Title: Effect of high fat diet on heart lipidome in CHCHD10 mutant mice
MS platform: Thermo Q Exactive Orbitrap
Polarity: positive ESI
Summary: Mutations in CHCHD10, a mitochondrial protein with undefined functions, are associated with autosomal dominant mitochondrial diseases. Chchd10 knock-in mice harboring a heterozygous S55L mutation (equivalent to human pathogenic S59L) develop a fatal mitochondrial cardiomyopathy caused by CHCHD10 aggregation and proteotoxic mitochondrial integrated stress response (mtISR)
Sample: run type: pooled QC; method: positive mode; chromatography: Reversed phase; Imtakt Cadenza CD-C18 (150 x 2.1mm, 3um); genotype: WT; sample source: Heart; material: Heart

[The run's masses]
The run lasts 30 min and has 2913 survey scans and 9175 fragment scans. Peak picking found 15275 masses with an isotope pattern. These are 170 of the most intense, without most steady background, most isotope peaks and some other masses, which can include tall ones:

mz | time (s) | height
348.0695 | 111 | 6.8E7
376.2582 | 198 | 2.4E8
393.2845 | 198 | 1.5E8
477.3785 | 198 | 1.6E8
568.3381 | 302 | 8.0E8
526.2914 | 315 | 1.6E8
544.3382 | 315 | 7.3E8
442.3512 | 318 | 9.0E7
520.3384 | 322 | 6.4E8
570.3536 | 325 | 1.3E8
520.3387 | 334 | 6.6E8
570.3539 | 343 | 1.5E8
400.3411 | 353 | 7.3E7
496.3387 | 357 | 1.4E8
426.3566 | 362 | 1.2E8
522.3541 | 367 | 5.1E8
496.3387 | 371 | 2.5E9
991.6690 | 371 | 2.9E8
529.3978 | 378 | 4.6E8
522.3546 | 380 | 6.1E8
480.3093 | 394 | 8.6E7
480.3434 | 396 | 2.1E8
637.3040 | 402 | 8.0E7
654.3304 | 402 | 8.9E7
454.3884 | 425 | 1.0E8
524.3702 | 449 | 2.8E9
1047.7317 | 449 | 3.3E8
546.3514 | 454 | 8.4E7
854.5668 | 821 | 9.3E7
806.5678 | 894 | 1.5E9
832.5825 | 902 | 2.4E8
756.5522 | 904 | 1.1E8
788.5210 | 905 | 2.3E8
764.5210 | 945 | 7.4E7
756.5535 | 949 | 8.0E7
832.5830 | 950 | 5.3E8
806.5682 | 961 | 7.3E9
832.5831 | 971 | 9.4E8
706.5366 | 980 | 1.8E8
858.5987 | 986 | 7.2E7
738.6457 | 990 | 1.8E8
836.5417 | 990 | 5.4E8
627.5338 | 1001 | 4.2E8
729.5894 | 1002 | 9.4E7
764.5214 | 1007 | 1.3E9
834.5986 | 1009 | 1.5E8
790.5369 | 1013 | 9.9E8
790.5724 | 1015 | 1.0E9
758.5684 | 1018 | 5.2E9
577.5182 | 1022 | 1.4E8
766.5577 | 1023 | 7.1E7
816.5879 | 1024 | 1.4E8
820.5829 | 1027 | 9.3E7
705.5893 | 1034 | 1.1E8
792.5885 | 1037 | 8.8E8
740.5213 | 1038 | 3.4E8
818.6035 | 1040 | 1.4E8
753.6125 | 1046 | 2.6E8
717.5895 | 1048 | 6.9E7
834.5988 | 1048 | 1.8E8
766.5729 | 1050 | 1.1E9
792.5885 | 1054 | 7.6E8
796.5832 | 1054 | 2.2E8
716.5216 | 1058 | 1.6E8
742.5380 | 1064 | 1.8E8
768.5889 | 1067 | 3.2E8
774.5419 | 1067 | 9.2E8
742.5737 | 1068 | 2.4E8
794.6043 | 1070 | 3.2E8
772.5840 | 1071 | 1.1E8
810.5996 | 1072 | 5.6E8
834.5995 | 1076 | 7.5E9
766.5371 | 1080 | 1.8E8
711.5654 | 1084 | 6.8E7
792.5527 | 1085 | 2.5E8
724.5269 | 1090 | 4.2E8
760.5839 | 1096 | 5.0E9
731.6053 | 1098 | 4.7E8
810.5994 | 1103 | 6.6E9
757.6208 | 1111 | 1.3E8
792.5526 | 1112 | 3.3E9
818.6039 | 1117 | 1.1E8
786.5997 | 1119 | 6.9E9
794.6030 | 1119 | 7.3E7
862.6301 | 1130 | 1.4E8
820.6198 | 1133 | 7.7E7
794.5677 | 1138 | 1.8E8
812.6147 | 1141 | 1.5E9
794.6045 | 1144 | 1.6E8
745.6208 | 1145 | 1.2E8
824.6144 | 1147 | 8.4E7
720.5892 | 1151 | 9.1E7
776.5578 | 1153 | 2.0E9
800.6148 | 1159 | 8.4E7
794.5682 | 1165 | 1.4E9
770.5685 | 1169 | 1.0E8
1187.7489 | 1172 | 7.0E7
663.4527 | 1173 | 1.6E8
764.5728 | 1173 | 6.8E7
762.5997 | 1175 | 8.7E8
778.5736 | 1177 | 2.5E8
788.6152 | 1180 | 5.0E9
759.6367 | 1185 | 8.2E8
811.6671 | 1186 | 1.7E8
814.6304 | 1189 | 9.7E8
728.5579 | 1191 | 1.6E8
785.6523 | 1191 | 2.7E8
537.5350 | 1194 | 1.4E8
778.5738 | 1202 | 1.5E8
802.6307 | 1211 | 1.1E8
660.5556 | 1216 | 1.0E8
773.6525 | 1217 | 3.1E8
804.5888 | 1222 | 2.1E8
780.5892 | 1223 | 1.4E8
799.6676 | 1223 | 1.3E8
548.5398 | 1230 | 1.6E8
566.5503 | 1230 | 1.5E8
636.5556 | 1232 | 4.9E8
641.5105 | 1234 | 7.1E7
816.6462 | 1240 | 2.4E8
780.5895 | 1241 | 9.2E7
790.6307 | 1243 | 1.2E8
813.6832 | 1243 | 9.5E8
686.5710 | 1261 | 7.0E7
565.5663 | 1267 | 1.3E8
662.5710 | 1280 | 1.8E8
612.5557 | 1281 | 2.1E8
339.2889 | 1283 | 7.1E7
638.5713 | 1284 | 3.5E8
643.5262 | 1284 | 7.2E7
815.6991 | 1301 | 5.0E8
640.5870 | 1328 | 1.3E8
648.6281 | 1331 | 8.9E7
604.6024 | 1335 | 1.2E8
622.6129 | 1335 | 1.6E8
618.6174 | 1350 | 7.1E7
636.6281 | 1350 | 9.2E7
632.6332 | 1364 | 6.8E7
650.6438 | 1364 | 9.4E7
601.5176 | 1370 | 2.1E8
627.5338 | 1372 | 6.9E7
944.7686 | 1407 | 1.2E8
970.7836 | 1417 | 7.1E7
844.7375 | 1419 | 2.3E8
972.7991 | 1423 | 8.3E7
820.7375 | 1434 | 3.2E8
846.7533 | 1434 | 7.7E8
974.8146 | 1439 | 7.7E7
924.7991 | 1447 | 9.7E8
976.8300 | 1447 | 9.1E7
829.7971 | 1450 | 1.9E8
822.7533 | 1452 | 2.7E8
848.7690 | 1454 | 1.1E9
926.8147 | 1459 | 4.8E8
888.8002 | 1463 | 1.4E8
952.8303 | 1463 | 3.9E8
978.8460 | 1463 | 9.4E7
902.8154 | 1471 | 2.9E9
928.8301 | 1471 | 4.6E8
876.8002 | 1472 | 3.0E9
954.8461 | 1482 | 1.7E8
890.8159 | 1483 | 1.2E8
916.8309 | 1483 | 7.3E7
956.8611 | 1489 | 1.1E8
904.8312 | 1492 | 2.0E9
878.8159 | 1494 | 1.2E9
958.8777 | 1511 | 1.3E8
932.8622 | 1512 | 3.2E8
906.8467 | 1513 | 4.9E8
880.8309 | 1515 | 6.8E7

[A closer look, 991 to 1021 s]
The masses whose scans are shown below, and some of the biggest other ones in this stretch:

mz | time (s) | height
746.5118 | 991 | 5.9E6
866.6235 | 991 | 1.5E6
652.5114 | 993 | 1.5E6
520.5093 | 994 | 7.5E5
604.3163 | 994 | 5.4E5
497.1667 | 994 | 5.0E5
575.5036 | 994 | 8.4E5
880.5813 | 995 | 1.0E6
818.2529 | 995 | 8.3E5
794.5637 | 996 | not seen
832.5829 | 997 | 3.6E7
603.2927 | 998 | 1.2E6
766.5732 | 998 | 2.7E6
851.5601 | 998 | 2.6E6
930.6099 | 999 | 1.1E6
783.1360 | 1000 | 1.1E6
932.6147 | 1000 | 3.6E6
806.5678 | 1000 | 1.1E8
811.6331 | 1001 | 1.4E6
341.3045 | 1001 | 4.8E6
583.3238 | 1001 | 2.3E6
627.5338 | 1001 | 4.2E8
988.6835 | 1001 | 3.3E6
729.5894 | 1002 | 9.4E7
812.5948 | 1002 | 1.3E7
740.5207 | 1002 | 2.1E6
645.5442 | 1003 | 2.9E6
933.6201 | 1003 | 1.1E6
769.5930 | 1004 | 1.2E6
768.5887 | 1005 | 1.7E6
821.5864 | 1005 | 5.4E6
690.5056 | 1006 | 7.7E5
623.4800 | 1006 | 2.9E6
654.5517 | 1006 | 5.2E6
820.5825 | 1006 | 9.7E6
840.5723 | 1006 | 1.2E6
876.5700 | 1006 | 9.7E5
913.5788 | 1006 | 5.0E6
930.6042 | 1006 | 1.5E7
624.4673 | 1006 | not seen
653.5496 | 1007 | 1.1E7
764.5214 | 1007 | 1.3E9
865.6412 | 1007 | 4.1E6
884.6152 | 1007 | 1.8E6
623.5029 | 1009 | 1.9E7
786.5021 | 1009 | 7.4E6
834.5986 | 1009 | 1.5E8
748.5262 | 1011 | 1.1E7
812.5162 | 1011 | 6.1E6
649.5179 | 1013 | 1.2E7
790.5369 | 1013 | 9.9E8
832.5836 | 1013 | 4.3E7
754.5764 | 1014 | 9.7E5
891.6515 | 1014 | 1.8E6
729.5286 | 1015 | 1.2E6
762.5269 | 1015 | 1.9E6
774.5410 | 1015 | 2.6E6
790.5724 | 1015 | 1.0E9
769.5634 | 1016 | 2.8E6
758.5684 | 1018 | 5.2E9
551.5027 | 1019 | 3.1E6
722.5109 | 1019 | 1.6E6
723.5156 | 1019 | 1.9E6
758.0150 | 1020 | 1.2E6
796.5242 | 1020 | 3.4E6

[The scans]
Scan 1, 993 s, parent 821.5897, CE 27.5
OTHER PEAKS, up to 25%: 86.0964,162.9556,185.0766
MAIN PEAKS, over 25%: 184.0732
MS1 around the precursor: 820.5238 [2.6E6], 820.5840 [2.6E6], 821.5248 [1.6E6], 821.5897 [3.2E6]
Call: Tentative composition C47H83NO8P+.

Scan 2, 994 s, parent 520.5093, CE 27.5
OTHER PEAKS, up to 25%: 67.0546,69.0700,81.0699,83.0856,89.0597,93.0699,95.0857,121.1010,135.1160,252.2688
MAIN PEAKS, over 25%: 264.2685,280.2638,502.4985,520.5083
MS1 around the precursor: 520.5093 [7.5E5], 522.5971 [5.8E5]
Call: Cer 18:1;O2/16:0, C34H67NO3, [M+H-H2O]+; ceramide by its class-specific fragments. Double-bond positions are not determined.
Peak assignments: 67.0546 C5H7+; 69.0700 C5H9+; 81.0699 C6H9+; 83.0856 C6H11+; 93.0699 C7H9+; 95.0857 C7H11+; 121.1010 C9H13+; 135.1160 C10H15+; 252.2688 C17H34N+; 264.2685 C18H34N+; 280.2638 C18H34NO+; 502.4985 C34H64NO+ (loss of H2O); 520.5083 C34H66NO2+ (precursor)

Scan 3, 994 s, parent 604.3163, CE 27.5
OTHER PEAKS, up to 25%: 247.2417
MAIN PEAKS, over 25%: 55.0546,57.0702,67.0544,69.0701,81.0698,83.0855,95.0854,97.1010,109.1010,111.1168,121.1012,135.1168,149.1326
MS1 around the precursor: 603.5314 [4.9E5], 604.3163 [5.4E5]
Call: Tentative formulas, best first: C25H50NO15+ 0.62. If right, neutral C25H46O15, [M+NH4]+. Under C25H50NO15+: assigned ions: 247.2417 C18H31+, 149.1326 C11H17+, 135.1168 C10H15+, 121.1012 C9H13+, 111.1168 C8H15+, 109.1010 C8H13+, 97.1010 C7H13+, 95.0854 C7H11+, 83.0855 C6H11+, 81.0698 C6H9+, 69.0701 C5H9+, 67.0544 C5H7+, 57.0702 C4H9+, 55.0546 C4H7+.

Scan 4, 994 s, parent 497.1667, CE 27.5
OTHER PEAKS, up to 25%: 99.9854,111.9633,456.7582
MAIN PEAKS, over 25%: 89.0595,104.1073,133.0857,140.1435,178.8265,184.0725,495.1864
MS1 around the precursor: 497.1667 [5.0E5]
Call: Small ions: 140.1435 C9H18N+, 133.0857 C6H13O3+, 104.1073 C5H14NO+, 89.0595 C4H9O2+. Possible markers: 133.0857 (polyethylene glycol unit), 104.1073 (choline), 89.0595 (polyethylene glycol unit).

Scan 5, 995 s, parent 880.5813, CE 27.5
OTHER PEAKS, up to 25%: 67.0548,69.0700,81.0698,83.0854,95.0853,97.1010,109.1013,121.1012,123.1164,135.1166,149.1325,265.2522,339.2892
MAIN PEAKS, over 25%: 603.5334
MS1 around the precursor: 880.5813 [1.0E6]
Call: [M+Na]+ of PC 42:8, C50H84NO8P. Another ion of the same compound would help confirm this.
Peak assignments: 67.0548 C5H7+; 69.0700 C5H9+; 81.0698 C6H9+; 83.0854 C6H11+; 95.0853 C7H11+; 97.1010 C7H13+; 109.1013 C8H13+; 121.1012 C9H13+; 135.1166 C10H15+; 265.2522 C18H33O+

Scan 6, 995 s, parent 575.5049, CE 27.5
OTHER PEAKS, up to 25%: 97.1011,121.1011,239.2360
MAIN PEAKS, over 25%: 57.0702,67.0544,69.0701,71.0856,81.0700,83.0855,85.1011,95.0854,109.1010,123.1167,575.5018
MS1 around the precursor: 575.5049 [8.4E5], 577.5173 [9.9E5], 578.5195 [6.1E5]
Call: Composition C37H67O4+; not identified further. Likely class: Glycerolipids.
Peak assignments: 57.0702 C4H9+; 67.0544 C5H7+; 69.0701 C5H9+; 71.0856 C5H11+; 81.0700 C6H9+; 83.0855 C6H11+; 85.1011 C6H13+; 95.0854 C7H11+; 97.1011 C7H13+; 109.1010 C8H13+; 121.1011 C9H13+; 123.1167 C9H15+; 239.2360 C16H31O+; 575.5018 C37H67O4+ (precursor)

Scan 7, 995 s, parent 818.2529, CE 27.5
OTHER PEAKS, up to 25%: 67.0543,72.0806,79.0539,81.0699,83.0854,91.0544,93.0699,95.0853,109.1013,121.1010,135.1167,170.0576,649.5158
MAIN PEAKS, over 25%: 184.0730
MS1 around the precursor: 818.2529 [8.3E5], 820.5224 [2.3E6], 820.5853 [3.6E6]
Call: Small ions: 95.0853 C7H11+, 81.0699 C6H9+, 72.0806 C4H10N+.

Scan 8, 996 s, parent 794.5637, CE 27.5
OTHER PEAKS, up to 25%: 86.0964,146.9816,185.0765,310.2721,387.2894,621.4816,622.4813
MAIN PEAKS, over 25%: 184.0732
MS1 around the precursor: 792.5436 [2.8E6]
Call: Ion C45H81NO8P+, likely [M+H]+ of C45H80NO8P; structure open. Likely class: Glycerophospholipids.
Peak assignments: 86.0964 C5H12N+; 387.2894 C25H39O3+

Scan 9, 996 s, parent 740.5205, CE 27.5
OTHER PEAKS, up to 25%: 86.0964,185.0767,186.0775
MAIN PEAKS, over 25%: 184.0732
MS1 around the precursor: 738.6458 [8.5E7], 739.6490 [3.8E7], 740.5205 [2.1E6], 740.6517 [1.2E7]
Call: Ion C41H75NO8P+, likely [M+H]+ of C41H74NO8P; structure open. Likely class: Glycerophospholipids.

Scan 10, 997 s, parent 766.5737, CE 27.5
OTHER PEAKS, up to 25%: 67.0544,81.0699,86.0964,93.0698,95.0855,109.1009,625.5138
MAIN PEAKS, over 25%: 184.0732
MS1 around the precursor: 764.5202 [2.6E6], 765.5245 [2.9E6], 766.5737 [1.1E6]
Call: Lipid: PC O-36:5 (C44H80NO7P, [M+H]+). Sum composition; the individual chains are not resolved.
Peak assignments: 95.0855 C7H11+; 625.5138 C34H74O7P+ (loss of C10H7N)

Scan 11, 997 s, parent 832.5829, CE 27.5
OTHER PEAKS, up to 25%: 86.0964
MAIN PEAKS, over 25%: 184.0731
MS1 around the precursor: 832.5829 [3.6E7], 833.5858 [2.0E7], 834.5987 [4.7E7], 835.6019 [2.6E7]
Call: Ion C48H83NO8P+, likely [M+H]+ of C48H82NO8P; structure open. Likely class: Glycerophospholipids.
Peak assignments: 86.0964 C5H12N+

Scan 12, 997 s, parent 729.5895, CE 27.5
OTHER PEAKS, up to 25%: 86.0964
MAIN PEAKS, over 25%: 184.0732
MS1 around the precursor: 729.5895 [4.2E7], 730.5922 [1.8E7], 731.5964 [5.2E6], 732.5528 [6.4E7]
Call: [M+H]+ of SM 36:2;O2, C41H81N2O6P.

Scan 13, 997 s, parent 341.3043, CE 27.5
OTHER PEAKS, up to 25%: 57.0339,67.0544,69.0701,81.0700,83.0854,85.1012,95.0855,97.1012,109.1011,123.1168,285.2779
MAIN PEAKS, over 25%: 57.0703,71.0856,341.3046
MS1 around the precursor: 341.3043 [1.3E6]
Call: Composition C21H41O3+; not identified further. Likely class: Glycerolipids. May be an in-source fragment.
Peak assignments: 57.0339 C3H5O+; 57.0703 C4H9+; 67.0544 C5H7+; 69.0701 C5H9+; 71.0856 C5H11+; 81.0700 C6H9+; 83.0854 C6H11+; 85.1012 C6H13+; 95.0855 C7H11+; 97.1012 C7H13+; 109.1011 C8H13+; 123.1168 C9H15+; 285.2779 C18H37O2+ (loss of C3H4O); 341.3046 C21H41O3+ (precursor)

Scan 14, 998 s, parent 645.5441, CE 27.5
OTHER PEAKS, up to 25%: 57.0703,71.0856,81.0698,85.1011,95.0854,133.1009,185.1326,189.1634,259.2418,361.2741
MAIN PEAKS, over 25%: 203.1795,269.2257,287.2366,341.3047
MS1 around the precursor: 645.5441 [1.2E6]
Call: Ion C41H73O5+, likely [M+H]+ of C41H72O5; structure open. Likely class: Glycerolipids.
Peak assignments: 57.0703 C4H9+; 71.0856 C5H11+; 81.0698 C6H9+; 85.1011 C6H13+; 95.0854 C7H11+; 133.1009 C10H13+; 185.1326 C14H17+; 189.1634 C14H21+; 203.1795 C15H23+; 259.2418 C19H31+; 269.2257 C20H29+; 287.2366 C20H31O+; 341.3047 C21H41O3+; 361.2741 C23H37O3+

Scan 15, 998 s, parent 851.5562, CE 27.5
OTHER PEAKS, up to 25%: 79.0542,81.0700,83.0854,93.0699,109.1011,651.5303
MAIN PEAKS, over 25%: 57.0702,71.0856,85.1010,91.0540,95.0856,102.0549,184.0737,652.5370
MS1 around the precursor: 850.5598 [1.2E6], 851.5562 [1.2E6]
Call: Small ions: 109.1011 C8H13+, 102.0549 C4H8NO2+, 95.0856 C7H11+, 93.0699 C7H9+, 91.0540 C7H7+, 85.1010 C6H13+, 83.0854 C6H11+, 81.0700 C6H9+, 79.0542 C6H7+, 71.0856 C5H11+, 57.0702 C4H9+. Possible markers: 91.0540 (benzyl or tropylium).

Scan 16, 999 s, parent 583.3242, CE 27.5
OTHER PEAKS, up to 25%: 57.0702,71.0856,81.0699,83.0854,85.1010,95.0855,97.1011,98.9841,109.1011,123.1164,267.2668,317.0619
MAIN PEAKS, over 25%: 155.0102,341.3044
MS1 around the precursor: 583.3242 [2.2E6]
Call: [M+H-H2O]+ of LPI 18:0, C27H53O12P.
Peak assignments: 57.0702 C4H9+; 71.0856 C5H11+; 81.0699 C6H9+; 83.0854 C6H11+; 85.1010 C6H13+; 95.0855 C7H11+; 97.1011 C7H13+; 98.9841 H4O4P+; 109.1011 C8H13+; 123.1164 C9H15+; 155.0102 C3H8O5P+; 267.2668 C18H35O+; 317.0619 C9H18O10P+; 341.3044 C21H41O3+

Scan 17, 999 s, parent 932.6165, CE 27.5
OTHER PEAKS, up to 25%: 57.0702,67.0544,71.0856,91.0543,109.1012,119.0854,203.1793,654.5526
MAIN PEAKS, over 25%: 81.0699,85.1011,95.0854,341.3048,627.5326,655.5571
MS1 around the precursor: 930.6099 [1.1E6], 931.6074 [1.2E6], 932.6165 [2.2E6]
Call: Small ions: 119.0854 C9H11+, 109.1012 C8H13+, 95.0854 C7H11+, 91.0543 C7H7+, 85.1011 C6H13+, 81.0699 C6H9+, 71.0856 C5H11+, 67.0544 C5H7+, 57.0702 C4H9+. Possible markers: 91.0543 (benzyl or tropylium).

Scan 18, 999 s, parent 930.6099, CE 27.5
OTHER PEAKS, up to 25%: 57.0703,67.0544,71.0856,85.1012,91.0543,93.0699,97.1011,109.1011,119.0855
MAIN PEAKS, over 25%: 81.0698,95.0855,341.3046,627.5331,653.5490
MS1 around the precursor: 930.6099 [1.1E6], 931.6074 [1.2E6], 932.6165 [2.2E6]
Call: PI 40:5, C49H85O13P, [M+NH4]+; phosphatidylinositol by its class-specific fragments. Sum composition; the individual chains are not resolved.
Peak assignments: 57.0703 C4H9+; 67.0544 C5H7+; 71.0856 C5H11+; 81.0698 C6H9+; 85.1012 C6H13+; 91.0543 C7H7+; 93.0699 C7H9+; 95.0855 C7H11+; 97.1011 C7H13+; 109.1011 C8H13+; 119.0855 C9H11+; 341.3046 C21H41O3+; 627.5331 C41H71O4+

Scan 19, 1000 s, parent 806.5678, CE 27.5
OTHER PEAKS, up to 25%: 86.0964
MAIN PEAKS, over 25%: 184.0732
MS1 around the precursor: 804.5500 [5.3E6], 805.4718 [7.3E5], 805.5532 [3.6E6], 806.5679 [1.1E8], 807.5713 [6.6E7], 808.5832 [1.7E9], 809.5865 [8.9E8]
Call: [M+H]+ of PC 38:6, C46H80NO8P.
Peak assignments: 86.0964 C5H12N+

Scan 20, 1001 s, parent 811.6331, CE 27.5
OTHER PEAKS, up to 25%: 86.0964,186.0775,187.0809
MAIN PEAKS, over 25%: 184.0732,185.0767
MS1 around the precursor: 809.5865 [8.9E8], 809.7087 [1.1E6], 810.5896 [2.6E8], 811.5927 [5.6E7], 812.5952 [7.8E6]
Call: Tentative composition C46H88N2O7P+. The spectrum may be mixed.
Peak assignments: 86.0964 C5H12N+

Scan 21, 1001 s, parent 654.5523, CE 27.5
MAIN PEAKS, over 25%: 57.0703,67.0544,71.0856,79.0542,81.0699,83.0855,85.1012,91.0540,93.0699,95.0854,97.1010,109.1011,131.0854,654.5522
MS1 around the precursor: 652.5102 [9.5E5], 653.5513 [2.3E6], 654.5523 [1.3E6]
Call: Tentative composition C43H73O4+.

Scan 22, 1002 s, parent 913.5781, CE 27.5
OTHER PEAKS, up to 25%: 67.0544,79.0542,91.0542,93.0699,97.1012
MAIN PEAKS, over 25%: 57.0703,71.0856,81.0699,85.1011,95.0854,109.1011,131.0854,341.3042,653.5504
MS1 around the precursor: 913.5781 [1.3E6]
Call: [M+H]+ of PI 40:5, C49H85O13P.
Peak assignments: 57.0703 C4H9+; 67.0544 C5H7+; 71.0856 C5H11+; 79.0542 C6H7+; 81.0699 C6H9+; 85.1011 C6H13+; 91.0542 C7H7+; 93.0699 C7H9+; 95.0854 C7H11+; 97.1012 C7H13+; 109.1011 C8H13+; 131.0854 C10H11+; 341.3042 C21H41O3+; 653.5504 C43H73O4+

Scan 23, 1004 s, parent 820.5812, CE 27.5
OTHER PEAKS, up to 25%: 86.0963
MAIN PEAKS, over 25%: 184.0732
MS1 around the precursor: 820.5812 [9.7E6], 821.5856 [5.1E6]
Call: Ion C47H83NO8P+, likely [M+H]+ of C47H82NO8P; structure open. Likely class: Glycerophospholipids.
Peak assignments: 86.0963 C5H12N+

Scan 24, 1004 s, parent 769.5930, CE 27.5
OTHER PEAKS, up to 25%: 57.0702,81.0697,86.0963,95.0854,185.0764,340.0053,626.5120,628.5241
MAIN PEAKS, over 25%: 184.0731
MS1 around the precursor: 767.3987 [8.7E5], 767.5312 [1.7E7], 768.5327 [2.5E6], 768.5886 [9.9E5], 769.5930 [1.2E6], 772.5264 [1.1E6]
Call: Likely the lipid PC O-36:4 (C44H82NO7P, [M+H]+). The selected precursor is its M+1 isotope peak.

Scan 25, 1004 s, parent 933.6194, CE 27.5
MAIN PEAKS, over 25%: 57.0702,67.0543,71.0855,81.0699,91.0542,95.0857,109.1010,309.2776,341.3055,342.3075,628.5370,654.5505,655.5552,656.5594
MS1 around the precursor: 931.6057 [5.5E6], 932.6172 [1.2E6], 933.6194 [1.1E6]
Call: Small ions: 109.1010 C8H13+, 95.0857 C7H11+, 91.0542 C7H7+, 81.0699 C6H9+, 71.0855 C5H11+, 67.0543 C5H7+, 57.0702 C4H9+. Possible markers: 91.0542 (benzyl or tropylium).

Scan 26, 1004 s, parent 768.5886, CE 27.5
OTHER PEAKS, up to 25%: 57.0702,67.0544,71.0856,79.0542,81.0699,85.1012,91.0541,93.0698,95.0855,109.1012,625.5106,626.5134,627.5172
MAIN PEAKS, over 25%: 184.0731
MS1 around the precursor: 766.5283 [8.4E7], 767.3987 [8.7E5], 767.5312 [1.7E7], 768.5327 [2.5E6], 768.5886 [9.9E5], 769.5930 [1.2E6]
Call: Small ions: 95.0855 C7H11+, 81.0699 C6H9+, 71.0856 C5H11+, 67.0544 C5H7+, 57.0702 C4H9+. The spectrum may be mixed.

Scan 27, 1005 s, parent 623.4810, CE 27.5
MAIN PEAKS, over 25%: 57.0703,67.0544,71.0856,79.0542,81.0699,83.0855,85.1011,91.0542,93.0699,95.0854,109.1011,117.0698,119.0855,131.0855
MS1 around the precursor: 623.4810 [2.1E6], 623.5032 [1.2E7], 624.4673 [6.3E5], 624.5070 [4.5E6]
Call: Tentative formulas, best first: C44H63O2+ 0.78. If right, neutral C44H62O2, [M+H]+. Under C44H63O2+: fragments: 131.0855 C10H11+, 119.0855 C9H11+, 117.0698 C9H9+, 109.1011 C8H13+, 95.0854 C7H11+, 93.0699 C7H9+, 91.0542 C7H7+, 85.1011 C6H13+, 83.0855 C6H11+, 81.0699 C6H9+, 79.0542 C6H7+, 71.0856 C5H11+, 67.0544 C5H7+, 57.0703 C4H9+. The spectrum may be mixed.

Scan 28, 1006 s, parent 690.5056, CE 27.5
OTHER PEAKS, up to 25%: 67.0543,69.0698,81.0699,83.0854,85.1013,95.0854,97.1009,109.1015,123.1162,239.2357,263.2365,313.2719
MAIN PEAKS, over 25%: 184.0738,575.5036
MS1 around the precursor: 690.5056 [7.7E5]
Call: Composition C37H73NO8P+; not identified further. Likely class: Glycerophospholipids.
Peak assignments: 67.0543 C5H7+; 69.0698 C5H9+; 81.0699 C6H9+; 83.0854 C6H11+; 85.1013 C6H13+; 95.0854 C7H11+; 97.1009 C7H13+; 109.1015 C8H13+; 123.1162 C9H15+; 239.2357 C16H31O+; 263.2365 C18H31O+

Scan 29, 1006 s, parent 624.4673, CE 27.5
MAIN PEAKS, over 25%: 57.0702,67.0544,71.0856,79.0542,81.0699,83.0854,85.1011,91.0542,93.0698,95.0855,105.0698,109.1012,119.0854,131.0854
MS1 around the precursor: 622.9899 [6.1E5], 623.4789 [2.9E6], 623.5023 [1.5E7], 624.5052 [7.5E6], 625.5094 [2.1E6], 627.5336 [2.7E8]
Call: Small ions: 131.0854 C10H11+, 119.0854 C9H11+, 109.1012 C8H13+, 105.0698 C8H9+, 95.0855 C7H11+, 93.0698 C7H9+, 91.0542 C7H7+, 85.1011 C6H13+, 83.0854 C6H11+, 81.0699 C6H9+, 79.0542 C6H7+, 71.0856 C5H11+, 67.0544 C5H7+, 57.0702 C4H9+. Possible markers: 91.0542 (benzyl or tropylium). Tentative formulas, best first: C32H66NO10+ 0.47.

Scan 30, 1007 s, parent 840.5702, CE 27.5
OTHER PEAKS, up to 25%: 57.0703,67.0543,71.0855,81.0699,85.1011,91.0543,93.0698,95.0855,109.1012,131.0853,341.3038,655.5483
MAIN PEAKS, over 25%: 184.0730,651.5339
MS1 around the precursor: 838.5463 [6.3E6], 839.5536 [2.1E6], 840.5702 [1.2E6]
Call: phosphatidylglycerol (or its isomer BMP); PG 40:6; C46H79O10P; [M+NH4]+. Sum composition; the individual chains are not resolved.
Peak assignments: 57.0703 C4H9+; 67.0543 C5H7+; 71.0855 C5H11+; 81.0699 C6H9+; 85.1011 C6H13+; 91.0543 C7H7+; 93.0698 C7H9+; 95.0855 C7H11+; 109.1012 C8H13+; 131.0853 C10H11+; 341.3038 C21H41O3+; 655.5483 C39H75O7+ (loss of C7H8NO3P)

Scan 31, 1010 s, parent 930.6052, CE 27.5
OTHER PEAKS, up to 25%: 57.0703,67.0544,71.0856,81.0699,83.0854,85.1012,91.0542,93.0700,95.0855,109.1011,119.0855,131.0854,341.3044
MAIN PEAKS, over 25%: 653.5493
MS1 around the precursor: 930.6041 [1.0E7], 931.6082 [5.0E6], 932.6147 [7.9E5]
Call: Comes out with scan 22, and together they fit one molecule, C49H85O13P, as [M+H]+ there and [M+NH4]+ here. Lipid: PI 40:5 (C49H85O13P, [M+NH4]+).
Peak assignments: 57.0703 C4H9+; 67.0544 C5H7+; 71.0856 C5H11+; 81.0699 C6H9+; 83.0854 C6H11+; 85.1012 C6H13+; 91.0542 C7H7+; 93.0700 C7H9+; 95.0855 C7H11+; 109.1011 C8H13+; 119.0855 C9H11+; 131.0854 C10H11+; 341.3044 C21H41O3+

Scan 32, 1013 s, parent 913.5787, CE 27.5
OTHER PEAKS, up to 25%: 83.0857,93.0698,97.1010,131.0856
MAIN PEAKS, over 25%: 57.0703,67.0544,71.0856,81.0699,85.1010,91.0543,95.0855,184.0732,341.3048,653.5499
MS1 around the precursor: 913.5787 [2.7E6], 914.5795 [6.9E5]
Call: Small ions: 131.0856 C10H11+, 97.1010 C7H13+, 95.0855 C7H11+, 93.0698 C7H9+, 91.0543 C7H7+, 85.1010 C6H13+, 83.0857 C6H11+, 81.0699 C6H9+, 71.0856 C5H11+, 67.0544 C5H7+, 57.0703 C4H9+. Possible markers: 91.0543 (benzyl or tropylium).

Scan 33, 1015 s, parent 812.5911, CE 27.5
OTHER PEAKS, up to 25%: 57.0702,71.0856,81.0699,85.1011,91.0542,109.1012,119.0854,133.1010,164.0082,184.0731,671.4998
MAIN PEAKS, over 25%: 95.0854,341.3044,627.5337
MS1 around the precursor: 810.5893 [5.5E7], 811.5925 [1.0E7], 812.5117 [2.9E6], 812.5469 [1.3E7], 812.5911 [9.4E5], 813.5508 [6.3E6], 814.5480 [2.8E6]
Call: Small ions: 133.1010 C10H13+, 119.0854 C9H11+, 109.1012 C8H13+, 95.0854 C7H11+, 91.0542 C7H7+, 85.1011 C6H13+, 81.0699 C6H9+, 71.0856 C5H11+, 57.0702 C4H9+. Possible markers: 91.0542 (benzyl or tropylium). The spectrum may be mixed.

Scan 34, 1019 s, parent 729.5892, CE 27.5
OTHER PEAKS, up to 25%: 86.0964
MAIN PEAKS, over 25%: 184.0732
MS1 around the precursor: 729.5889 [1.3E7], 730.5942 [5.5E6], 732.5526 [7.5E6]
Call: [M+H]+ of SM 36:2;O2, C41H81N2O6P.

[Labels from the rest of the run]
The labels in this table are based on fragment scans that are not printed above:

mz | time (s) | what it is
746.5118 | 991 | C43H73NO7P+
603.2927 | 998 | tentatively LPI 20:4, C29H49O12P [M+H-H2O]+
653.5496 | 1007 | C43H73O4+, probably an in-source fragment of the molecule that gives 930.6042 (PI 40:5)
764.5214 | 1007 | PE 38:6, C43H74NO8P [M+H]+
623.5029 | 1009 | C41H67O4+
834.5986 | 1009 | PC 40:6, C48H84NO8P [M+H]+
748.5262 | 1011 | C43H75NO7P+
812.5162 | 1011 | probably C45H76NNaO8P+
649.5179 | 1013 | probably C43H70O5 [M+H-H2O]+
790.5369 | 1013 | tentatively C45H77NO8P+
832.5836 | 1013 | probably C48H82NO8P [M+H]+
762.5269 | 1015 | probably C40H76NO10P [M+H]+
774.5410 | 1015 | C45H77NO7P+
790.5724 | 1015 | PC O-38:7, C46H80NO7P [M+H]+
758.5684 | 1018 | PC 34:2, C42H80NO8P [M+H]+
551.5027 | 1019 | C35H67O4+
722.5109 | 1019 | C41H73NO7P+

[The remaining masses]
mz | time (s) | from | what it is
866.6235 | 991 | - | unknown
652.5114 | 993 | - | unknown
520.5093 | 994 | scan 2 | Cer 18:1;O2/16:0, C34H67NO3 [M+H-H2O]+
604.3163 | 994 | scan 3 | unknown
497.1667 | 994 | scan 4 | unknown
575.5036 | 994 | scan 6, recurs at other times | C37H67O4+ (perhaps background, or a peak's tail)
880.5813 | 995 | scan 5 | likely PC 42:8, C50H84NO8P [M+Na]+
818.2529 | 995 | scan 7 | unknown
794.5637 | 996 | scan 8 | probably C45H80NO8P [M+H]+ (not in the survey scan, so doubtful)
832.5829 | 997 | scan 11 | probably C48H82NO8P [M+H]+
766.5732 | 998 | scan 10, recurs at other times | PC O-36:5, C44H80NO7P [M+H]+ (perhaps background, or a peak's tail)
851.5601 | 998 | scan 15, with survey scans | probably an isotope peak of 850.5596
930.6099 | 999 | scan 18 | PI 40:5, C49H85O13P [M+NH4]+
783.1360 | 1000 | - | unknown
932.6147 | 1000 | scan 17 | unknown
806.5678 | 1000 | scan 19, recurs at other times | PC 38:6, C46H80NO8P [M+H]+ (perhaps background, or a peak's tail)
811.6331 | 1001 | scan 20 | tentatively C46H88N2O7P+ (the spectrum may be mixed)
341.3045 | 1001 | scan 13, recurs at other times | C21H41O3+ (perhaps background, or a peak's tail)
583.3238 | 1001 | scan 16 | LPI 18:0, C27H53O12P [M+H-H2O]+
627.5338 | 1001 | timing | probably [M+H-H2O]+ of the molecule that gives 645.5442 (C41H72O5)
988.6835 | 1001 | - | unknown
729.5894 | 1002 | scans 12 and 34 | SM 36:2;O2, C41H81N2O6P [M+H]+
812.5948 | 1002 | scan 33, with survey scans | probably an isotope peak of 808.5833
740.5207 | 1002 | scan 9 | probably C41H74NO8P [M+H]+
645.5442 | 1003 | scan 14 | probably C41H72O5 [M+H]+
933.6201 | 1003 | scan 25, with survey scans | probably an isotope peak of 932.6147
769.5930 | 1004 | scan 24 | perhaps an isotope peak of C44H83NO7P+
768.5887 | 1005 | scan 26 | unknown
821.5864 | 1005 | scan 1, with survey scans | probably an isotope peak of 820.5825
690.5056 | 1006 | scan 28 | C37H73NO8P+
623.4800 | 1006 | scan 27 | unknown
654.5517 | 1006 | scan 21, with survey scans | probably an isotope peak of 653.5496
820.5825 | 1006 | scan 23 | probably C47H82NO8P [M+H]+
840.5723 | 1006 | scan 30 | PG 40:6 or its isomer BMP, C46H79O10P [M+NH4]+
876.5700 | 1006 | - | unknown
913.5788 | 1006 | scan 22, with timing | probably [M+H]+ of the molecule that gives 930.6042 (PI 40:5)
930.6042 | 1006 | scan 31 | PI 40:5, C49H85O13P [M+NH4]+
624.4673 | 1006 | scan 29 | unknown
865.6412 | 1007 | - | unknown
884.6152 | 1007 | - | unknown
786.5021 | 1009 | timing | probably [M+Na]+ of the molecule that gives 764.5214 (PE 38:6)
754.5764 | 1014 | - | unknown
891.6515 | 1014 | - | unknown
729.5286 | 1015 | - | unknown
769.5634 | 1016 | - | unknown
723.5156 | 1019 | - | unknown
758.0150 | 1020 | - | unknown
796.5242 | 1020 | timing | probably [M+K]+ of the molecule that gives 758.5684 (PC 34:2)

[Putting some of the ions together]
- At 1003 s, 2 masses probably come from one molecule, C41H72O5: 645.5442 [M+H]+ and 627.5338 [M+H-H2O]+.
- At 1006 s, 3 masses probably come from one molecule, PI 40:5 (C49H85O13P): 930.6042 [M+NH4]+, 913.5788 [M+H]+ and 653.5496 fragment.
- At 1007 s, 2 masses probably come from one molecule, PE 38:6 (C43H74NO8P): 764.5214 [M+H]+ and 786.5021 [M+Na]+.
- At 1018 s, 2 masses probably come from one molecule, PC 34:2 (C42H80NO8P): 758.5684 [M+H]+ and 796.5242 [M+K]+.